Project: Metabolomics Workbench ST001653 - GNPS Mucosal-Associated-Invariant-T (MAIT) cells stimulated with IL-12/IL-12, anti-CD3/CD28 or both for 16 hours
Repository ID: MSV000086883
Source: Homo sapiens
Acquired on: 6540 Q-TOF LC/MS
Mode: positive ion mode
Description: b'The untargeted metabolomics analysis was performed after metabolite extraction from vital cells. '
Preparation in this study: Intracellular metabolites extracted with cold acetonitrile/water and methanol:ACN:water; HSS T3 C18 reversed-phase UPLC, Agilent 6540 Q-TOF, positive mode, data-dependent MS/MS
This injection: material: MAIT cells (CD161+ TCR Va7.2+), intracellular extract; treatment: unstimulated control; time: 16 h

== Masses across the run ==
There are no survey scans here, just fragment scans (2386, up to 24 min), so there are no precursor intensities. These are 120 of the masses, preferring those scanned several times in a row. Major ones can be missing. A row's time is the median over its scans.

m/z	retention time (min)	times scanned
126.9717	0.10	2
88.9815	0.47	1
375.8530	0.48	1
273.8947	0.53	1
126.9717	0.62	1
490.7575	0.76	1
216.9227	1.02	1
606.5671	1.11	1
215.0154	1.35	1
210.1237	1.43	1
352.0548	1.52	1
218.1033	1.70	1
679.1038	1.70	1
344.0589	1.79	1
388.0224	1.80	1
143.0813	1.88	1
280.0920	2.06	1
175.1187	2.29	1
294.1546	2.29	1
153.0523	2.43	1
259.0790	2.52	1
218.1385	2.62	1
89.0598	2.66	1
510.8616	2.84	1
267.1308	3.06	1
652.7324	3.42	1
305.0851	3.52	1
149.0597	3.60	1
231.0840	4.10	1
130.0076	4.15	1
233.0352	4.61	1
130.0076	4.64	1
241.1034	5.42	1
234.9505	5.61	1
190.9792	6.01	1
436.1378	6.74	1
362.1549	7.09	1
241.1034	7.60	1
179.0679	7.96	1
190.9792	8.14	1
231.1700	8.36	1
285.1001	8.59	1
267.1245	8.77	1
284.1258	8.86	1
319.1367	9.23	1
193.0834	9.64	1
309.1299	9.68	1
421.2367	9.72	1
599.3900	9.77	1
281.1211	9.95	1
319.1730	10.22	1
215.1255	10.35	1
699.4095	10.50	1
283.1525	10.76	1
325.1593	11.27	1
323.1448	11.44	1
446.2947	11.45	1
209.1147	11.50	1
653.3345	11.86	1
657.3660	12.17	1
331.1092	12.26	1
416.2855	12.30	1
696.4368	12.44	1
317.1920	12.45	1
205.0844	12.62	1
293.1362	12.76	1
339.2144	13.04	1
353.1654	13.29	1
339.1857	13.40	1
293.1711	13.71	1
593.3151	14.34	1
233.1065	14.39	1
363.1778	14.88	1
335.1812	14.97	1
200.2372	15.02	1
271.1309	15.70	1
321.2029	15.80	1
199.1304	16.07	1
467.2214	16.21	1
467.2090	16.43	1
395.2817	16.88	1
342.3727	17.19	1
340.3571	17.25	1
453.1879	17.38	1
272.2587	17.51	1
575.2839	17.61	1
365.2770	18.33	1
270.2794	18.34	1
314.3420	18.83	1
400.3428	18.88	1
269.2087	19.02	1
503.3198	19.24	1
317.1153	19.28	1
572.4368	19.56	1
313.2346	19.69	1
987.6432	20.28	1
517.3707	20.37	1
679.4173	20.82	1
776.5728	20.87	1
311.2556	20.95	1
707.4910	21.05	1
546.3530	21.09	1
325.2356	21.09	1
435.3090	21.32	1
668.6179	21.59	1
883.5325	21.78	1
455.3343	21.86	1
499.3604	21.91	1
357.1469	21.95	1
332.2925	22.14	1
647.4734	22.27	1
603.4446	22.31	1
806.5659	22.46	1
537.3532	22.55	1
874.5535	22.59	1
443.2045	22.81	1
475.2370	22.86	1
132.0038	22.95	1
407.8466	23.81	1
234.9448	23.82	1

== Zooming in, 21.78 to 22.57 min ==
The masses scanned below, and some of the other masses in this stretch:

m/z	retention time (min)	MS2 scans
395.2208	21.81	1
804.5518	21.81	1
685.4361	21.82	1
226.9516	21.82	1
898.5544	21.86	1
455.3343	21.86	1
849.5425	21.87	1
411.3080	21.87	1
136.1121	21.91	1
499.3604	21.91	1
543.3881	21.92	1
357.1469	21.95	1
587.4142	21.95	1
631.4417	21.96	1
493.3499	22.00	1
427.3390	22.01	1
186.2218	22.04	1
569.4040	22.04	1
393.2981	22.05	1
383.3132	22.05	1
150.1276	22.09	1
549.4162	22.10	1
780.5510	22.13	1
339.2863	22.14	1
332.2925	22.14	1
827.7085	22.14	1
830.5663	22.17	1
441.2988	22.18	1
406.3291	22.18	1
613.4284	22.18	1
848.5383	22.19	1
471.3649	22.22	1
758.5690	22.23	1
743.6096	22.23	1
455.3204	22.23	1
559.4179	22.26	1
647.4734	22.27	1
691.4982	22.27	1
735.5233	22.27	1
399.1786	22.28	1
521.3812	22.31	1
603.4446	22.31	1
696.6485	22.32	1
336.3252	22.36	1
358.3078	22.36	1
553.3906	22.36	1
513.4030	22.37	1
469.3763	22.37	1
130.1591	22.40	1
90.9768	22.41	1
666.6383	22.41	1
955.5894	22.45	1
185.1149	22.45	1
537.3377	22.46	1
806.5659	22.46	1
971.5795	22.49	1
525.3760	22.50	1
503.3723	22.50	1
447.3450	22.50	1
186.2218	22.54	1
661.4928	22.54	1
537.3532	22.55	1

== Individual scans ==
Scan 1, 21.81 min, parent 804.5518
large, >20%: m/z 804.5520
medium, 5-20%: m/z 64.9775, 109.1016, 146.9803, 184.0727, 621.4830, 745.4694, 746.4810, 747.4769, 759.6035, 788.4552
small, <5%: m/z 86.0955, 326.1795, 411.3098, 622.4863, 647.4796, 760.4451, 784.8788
Tentative composition C44H80NNaO8P+.

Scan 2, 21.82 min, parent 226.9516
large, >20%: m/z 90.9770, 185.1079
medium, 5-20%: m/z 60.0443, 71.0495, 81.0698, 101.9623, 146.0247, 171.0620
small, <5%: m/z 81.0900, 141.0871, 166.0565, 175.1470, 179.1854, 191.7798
Reads as salt cluster ion. This scan alone may not settle the call.

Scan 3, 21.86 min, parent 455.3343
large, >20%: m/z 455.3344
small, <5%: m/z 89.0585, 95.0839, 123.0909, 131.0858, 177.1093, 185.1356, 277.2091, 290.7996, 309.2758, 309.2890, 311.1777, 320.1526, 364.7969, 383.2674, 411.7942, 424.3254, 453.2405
Neutral losses: C6H10O4 to 309.2758. Fragments with one fitting formula: 131.0858 C10H11+, 123.0909 C7H11N2+. No formula scored well. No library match.

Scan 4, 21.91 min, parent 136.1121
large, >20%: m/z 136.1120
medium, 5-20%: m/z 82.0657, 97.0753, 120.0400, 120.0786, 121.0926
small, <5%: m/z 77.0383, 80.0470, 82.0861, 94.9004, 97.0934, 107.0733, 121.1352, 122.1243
Ion formula C9H14N+; adduct and structure open.

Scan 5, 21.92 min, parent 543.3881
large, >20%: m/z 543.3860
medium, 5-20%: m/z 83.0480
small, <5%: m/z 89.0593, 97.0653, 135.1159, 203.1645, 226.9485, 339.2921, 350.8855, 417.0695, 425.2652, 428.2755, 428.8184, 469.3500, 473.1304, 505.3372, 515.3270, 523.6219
Fragments with one fitting formula: 135.1159 C10H15+, 97.0653 C6H9O+, 89.0593 C4H9O2+. No formula scored well. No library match.

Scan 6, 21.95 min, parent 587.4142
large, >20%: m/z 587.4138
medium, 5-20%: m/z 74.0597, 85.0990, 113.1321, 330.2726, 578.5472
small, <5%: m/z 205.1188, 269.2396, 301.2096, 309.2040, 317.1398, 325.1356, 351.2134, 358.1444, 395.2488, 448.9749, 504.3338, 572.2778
Fragments with one fitting formula: 113.1321 C8H17+, 74.0597 C3H8NO+. No formula scored well. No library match.

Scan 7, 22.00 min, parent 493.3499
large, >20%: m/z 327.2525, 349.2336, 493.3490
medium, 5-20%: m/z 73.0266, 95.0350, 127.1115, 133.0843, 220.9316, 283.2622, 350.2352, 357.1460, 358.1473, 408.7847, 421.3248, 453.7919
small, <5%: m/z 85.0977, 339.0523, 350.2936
Tentative composition C27H50NaO6+.

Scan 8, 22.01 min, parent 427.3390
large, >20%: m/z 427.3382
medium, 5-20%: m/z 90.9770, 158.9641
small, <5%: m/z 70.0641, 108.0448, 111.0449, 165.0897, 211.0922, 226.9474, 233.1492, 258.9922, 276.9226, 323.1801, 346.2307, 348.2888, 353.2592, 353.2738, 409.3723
Fragments with one fitting formula: 111.0449 C6H7O2+, 108.0448 C6H6NO+. No formula scored well. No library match.

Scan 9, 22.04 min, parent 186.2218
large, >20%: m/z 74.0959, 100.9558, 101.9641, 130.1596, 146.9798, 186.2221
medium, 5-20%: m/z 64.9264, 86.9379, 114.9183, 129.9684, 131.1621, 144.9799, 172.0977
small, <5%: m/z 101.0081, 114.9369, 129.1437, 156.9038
Ion formula C12H28N+; adduct and structure open. This scan alone may not settle the call. Much of the strong signal is not assigned to this ion.

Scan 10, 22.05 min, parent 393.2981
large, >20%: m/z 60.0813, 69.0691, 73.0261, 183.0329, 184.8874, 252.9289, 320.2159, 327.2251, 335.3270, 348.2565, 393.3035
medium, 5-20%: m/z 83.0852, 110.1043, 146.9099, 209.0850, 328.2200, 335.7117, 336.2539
Fragments with one fitting formula: 83.0852 C6H11+, 69.0691 C5H9+, 60.0813 C3H10N+. No formula scored well. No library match.

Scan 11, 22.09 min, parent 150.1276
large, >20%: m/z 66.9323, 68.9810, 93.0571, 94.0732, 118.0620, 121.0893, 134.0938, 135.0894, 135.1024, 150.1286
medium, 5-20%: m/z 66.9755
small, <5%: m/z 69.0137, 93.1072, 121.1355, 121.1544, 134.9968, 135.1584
Ion formula C10H16N+; adduct and structure open. Much of the strong signal is not assigned to this ion.

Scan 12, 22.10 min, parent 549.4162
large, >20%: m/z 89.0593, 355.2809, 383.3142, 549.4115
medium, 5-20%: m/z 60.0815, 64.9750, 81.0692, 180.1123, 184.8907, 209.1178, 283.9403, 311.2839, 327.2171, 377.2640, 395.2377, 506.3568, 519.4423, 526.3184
Fragments with one fitting formula: 89.0593 C4H9O2+, 81.0692 C6H9+, 60.0815 C3H10N+. No formula scored well. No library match.

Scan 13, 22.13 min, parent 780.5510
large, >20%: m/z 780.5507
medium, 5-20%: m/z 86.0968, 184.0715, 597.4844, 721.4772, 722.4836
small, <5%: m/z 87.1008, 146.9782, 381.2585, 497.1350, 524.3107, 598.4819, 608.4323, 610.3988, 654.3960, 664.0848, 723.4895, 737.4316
Tentative composition C42H80NNaO8P+. Class: Glycerophospholipids.
Assigned peaks:
  86.0968 = C5H12N+
  381.2585 = C29H33+
  524.3107 = C26H48NNaO6P+
  721.4772 = C39H71NaO8P+ (C3H9N lost)
  722.4836 = C39H72NaO8P+•
  780.5507 = C42H80NNaO8P+ (precursor)

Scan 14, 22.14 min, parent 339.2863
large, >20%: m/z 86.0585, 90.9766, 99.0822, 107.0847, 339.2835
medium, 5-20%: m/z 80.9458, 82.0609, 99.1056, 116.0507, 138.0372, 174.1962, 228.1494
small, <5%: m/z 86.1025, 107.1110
Fragments with one fitting formula: 174.1962 C9H24N3+, 107.0847 C8H11+. No formula scored well. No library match.

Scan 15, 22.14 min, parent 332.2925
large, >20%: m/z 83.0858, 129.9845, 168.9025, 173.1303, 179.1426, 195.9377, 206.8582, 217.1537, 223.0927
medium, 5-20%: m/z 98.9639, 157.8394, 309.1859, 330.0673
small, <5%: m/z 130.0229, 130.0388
Ion formula C20H39NNaO+; adduct and structure open. Another ion of the same compound would help confirm this. Much of the strong signal is not assigned to this ion.

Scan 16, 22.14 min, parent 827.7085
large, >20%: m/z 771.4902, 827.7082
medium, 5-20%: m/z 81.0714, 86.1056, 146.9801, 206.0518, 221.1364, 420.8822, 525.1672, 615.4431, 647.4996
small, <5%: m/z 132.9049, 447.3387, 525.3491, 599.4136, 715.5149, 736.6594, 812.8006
Tentative composition C48H95N2O8+.

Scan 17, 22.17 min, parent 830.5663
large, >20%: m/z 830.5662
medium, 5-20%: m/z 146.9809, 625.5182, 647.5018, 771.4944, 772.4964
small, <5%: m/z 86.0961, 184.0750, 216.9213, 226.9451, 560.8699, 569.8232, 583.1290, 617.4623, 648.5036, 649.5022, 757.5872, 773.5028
Tentatively the lipid PC 38:5 (C46H82NO8P, [M+Na]+). This scan alone may not settle the call.
Assigned peaks:
  86.0961 = C5H12N+
  146.9809 = C2H5NaO4P+
  184.0750 = C12H10NO+
  771.4944 = C43H73NaO8P+ (C3H9N lost)
  830.5662 = C46H82NNaO8P+ (precursor)

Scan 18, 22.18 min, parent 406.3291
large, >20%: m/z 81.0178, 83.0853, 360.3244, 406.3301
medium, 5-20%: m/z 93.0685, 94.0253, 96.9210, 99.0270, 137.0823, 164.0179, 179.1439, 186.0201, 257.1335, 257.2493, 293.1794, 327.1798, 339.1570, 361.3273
Neutral losses: CH2O2 to 360.3244. Fragments with one fitting formula: 83.0853 C6H11+. No formula scored well. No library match.

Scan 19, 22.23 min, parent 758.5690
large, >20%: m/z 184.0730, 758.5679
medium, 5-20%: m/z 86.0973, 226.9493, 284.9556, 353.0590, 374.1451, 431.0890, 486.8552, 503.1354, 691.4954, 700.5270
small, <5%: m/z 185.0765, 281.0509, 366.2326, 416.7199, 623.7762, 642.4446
[M+H]+ of PC 34:2, C42H80NO8P (rule-based lipid annotation).
Assigned peaks:
  86.0973 = C5H12N+
  184.0730 = C5H15NO4P+
  700.5270 = C39H75NO7P+ (C3H6O lost)
  758.5679 = C42H81NO8P+ (precursor)

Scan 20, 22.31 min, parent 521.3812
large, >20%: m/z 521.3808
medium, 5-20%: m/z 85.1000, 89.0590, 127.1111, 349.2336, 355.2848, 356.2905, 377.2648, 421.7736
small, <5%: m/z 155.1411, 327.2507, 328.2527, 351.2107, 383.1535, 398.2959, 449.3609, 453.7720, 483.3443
Tentative composition C29H54NaO6+.
Assigned peaks:
  127.1111 = C8H15O+
  327.2507 = C17H36NaO4+ (C12H18O2 lost)
  349.2336 = C19H34NaO4+ (C10H20O2 lost)
  355.2848 = C21H39O4+ (C8H15NaO2 lost)
  377.2648 = C21H38NaO4+ (C8H16O2 lost)
  521.3808 = C29H54NaO6+ (precursor)

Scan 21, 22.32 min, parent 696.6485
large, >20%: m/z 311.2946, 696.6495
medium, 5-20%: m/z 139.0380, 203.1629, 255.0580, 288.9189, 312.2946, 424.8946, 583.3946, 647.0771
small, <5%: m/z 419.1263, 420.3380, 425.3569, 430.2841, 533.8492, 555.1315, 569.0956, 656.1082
Tentative composition C43H86NO5+.
Assigned peaks:
  139.0380 = C7H7O3+
  311.2946 = C20H39O2+
  696.6495 = C43H86NO5+ (precursor)
Structure candidates for C43H86NO5 [M]+, most likely first:
  2-hydroxyethyl-methyl-bis(2-octadecanoyloxyethyl)azanium, CCCCCCCCCCCCCCCCCC(=O)OCC[N+](C)(CCO)CCOC(=O)CCCCCCCCCCCCCCCCC (0.19)
  other (0.81)

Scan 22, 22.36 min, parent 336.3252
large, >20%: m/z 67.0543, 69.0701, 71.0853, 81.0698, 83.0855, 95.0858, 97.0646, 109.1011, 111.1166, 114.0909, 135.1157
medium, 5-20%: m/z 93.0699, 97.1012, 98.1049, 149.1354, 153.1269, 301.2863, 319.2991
Ion formula C22H42NO+; adduct and structure open.
Assigned peaks:
  67.0543 = C5H7+
  69.0701 = C5H9+
  71.0853 = C5H11+
  81.0698 = C6H9+
  83.0855 = C6H11+
  93.0699 = C7H9+
  95.0858 = C7H11+
  97.0646 = C6H9O+
  97.1012 = C7H13+
  109.1011 = C8H13+
  111.1166 = C8H15+
  114.0909 = C6H12NO+
  153.1269 = C10H17O+ (C12H25N lost)
  319.2991 = C22H39O+ (NH3 lost)

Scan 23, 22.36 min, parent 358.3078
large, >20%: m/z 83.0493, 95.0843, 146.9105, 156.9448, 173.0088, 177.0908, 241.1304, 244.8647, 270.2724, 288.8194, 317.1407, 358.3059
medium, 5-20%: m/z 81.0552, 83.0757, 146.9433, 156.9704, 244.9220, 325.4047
Ion formula C22H41NNaO+; adduct and structure open. Another ion of the same compound would help confirm this. Much of the strong signal is not assigned to this ion.

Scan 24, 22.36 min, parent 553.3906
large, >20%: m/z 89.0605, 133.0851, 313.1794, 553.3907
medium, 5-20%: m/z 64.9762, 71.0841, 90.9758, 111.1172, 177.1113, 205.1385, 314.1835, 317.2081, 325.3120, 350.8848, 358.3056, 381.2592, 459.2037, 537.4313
Tentative composition C30H58NaO5S+. This scan alone may not settle the call.
Assigned peaks:
  111.1172 = C8H15+
  313.1794 = C15H30NaO3S+
  381.2592 = C20H38NaO5+ (C10H20S lost)
  553.3907 = C30H58NaO5S+ (precursor)
Structure candidates for C30H58O5S [M+Na]+, most likely first:
  Didodecyl 3,3'-sulphinylbispropionate, CCCCCCCCCCCCOC(=O)CC[S+]([O-])CCC(=O)OCCCCCCCCCCCC (0.17)
  other (0.83)

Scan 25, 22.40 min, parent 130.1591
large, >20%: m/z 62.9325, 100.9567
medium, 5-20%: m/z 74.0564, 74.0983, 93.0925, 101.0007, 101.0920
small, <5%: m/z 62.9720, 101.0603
Tentative composition C8H20N+. Much of the strong signal is not assigned to this ion.

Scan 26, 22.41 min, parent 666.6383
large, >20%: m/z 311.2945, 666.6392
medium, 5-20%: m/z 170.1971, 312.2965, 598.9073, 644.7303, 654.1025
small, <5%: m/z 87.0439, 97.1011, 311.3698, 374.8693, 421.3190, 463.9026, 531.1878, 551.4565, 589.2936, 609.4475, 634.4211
Tentative composition C42H84NO4+.
Assigned peaks:
  87.0439 = C4H7O2+
  97.1011 = C7H13+
  311.2945 = C20H39O2+
  666.6392 = C42H84NO4+ (precursor)

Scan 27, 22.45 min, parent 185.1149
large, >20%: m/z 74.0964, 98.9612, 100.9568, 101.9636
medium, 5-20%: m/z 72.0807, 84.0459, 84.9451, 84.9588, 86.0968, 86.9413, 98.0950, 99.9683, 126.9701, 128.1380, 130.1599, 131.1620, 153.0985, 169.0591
Fragments with one fitting formula: 74.0964 C4H12N+. No formula scored well. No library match.

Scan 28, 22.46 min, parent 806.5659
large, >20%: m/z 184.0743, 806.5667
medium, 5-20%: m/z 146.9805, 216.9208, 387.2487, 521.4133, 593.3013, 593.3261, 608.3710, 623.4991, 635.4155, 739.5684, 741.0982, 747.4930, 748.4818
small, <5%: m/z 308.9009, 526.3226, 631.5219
Tentative composition C44H82NNaO8P+.

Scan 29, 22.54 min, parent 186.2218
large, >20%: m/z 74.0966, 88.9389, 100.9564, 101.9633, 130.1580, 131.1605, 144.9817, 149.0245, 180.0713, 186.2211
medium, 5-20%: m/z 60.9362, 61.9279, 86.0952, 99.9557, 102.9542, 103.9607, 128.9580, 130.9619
Ion formula C12H28N+; adduct and structure open. Much of the strong signal is not assigned to this ion.

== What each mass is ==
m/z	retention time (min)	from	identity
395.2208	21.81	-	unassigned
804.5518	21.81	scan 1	tentatively C44H80NNaO8P+
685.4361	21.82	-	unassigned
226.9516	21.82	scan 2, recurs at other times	probably a salt cluster ion (perhaps background, or a peak's tail)
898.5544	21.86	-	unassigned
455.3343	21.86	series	likely a PEG-type polymer or detergent, in a series 44.026 Da apart in neutral mass
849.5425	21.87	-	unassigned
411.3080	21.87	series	likely a PEG-type polymer or detergent, in a series 44.026 Da apart in neutral mass
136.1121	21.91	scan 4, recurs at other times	probably C9H14N+ (perhaps background, or a peak's tail)
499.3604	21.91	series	likely a PEG-type polymer or detergent, in a series 44.026 Da apart in neutral mass
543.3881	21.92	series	likely a PEG-type polymer or detergent, in a series 44.026 Da apart in neutral mass
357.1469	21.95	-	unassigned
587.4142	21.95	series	likely a PEG-type polymer or detergent, in a series 44.026 Da apart in neutral mass
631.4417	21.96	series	likely a PEG-type polymer or detergent, in a series 44.026 Da apart in neutral mass
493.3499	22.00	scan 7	tentatively C27H50NaO6+
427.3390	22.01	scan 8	unassigned
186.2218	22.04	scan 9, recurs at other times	probably C12H28N+ (the spectrum may be mixed) (perhaps background, or a peak's tail)
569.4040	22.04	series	likely a PEG-type polymer or detergent, in a series 44.026 Da apart in neutral mass
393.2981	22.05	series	likely a PEG-type polymer or detergent, in a series 44.026 Da apart in neutral mass
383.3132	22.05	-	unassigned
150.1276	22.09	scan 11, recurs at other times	probably C10H16N+ (the spectrum may be mixed) (perhaps background, or a peak's tail)
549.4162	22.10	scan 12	unassigned
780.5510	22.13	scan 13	tentatively C42H80NNaO8P+
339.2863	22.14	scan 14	unassigned
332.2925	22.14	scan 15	probably C20H39NNaO+ (the spectrum may be mixed)
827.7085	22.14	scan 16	tentatively C48H95N2O8+
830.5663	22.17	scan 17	tentatively PC 38:5, C46H82NO8P [M+Na]+
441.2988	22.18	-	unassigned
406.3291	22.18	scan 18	unassigned
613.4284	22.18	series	likely a PEG-type polymer or detergent, in a series 44.026 Da apart in neutral mass
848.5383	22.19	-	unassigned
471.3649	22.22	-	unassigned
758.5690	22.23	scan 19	PC 34:2, C42H80NO8P [M+H]+
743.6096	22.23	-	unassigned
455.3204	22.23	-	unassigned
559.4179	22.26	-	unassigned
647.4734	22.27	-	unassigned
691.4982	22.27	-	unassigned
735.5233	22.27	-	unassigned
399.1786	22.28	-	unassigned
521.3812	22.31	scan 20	tentatively C29H54NaO6+
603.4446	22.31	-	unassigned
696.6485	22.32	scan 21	tentatively C43H86NO5+
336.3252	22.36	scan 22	C22H42NO+
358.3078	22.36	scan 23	probably C22H41NNaO+ (the spectrum may be mixed)
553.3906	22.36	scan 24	tentatively C30H58NaO5S+
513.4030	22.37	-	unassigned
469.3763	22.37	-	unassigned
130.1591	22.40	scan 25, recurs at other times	tentatively C8H20N+ (the spectrum may be mixed) (perhaps background, or a peak's tail)
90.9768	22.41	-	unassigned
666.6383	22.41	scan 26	tentatively C42H84NO4+
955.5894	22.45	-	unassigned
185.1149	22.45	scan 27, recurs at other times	unassigned (perhaps background, or a peak's tail)
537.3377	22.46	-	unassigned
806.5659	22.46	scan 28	tentatively C44H82NNaO8P+
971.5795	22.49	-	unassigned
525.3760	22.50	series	likely a PEG-type polymer or detergent, in a series 44.026 Da apart in neutral mass
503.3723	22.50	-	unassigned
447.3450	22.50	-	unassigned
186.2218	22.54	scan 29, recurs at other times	probably C12H28N+ (the spectrum may be mixed) (perhaps background, or a peak's tail)
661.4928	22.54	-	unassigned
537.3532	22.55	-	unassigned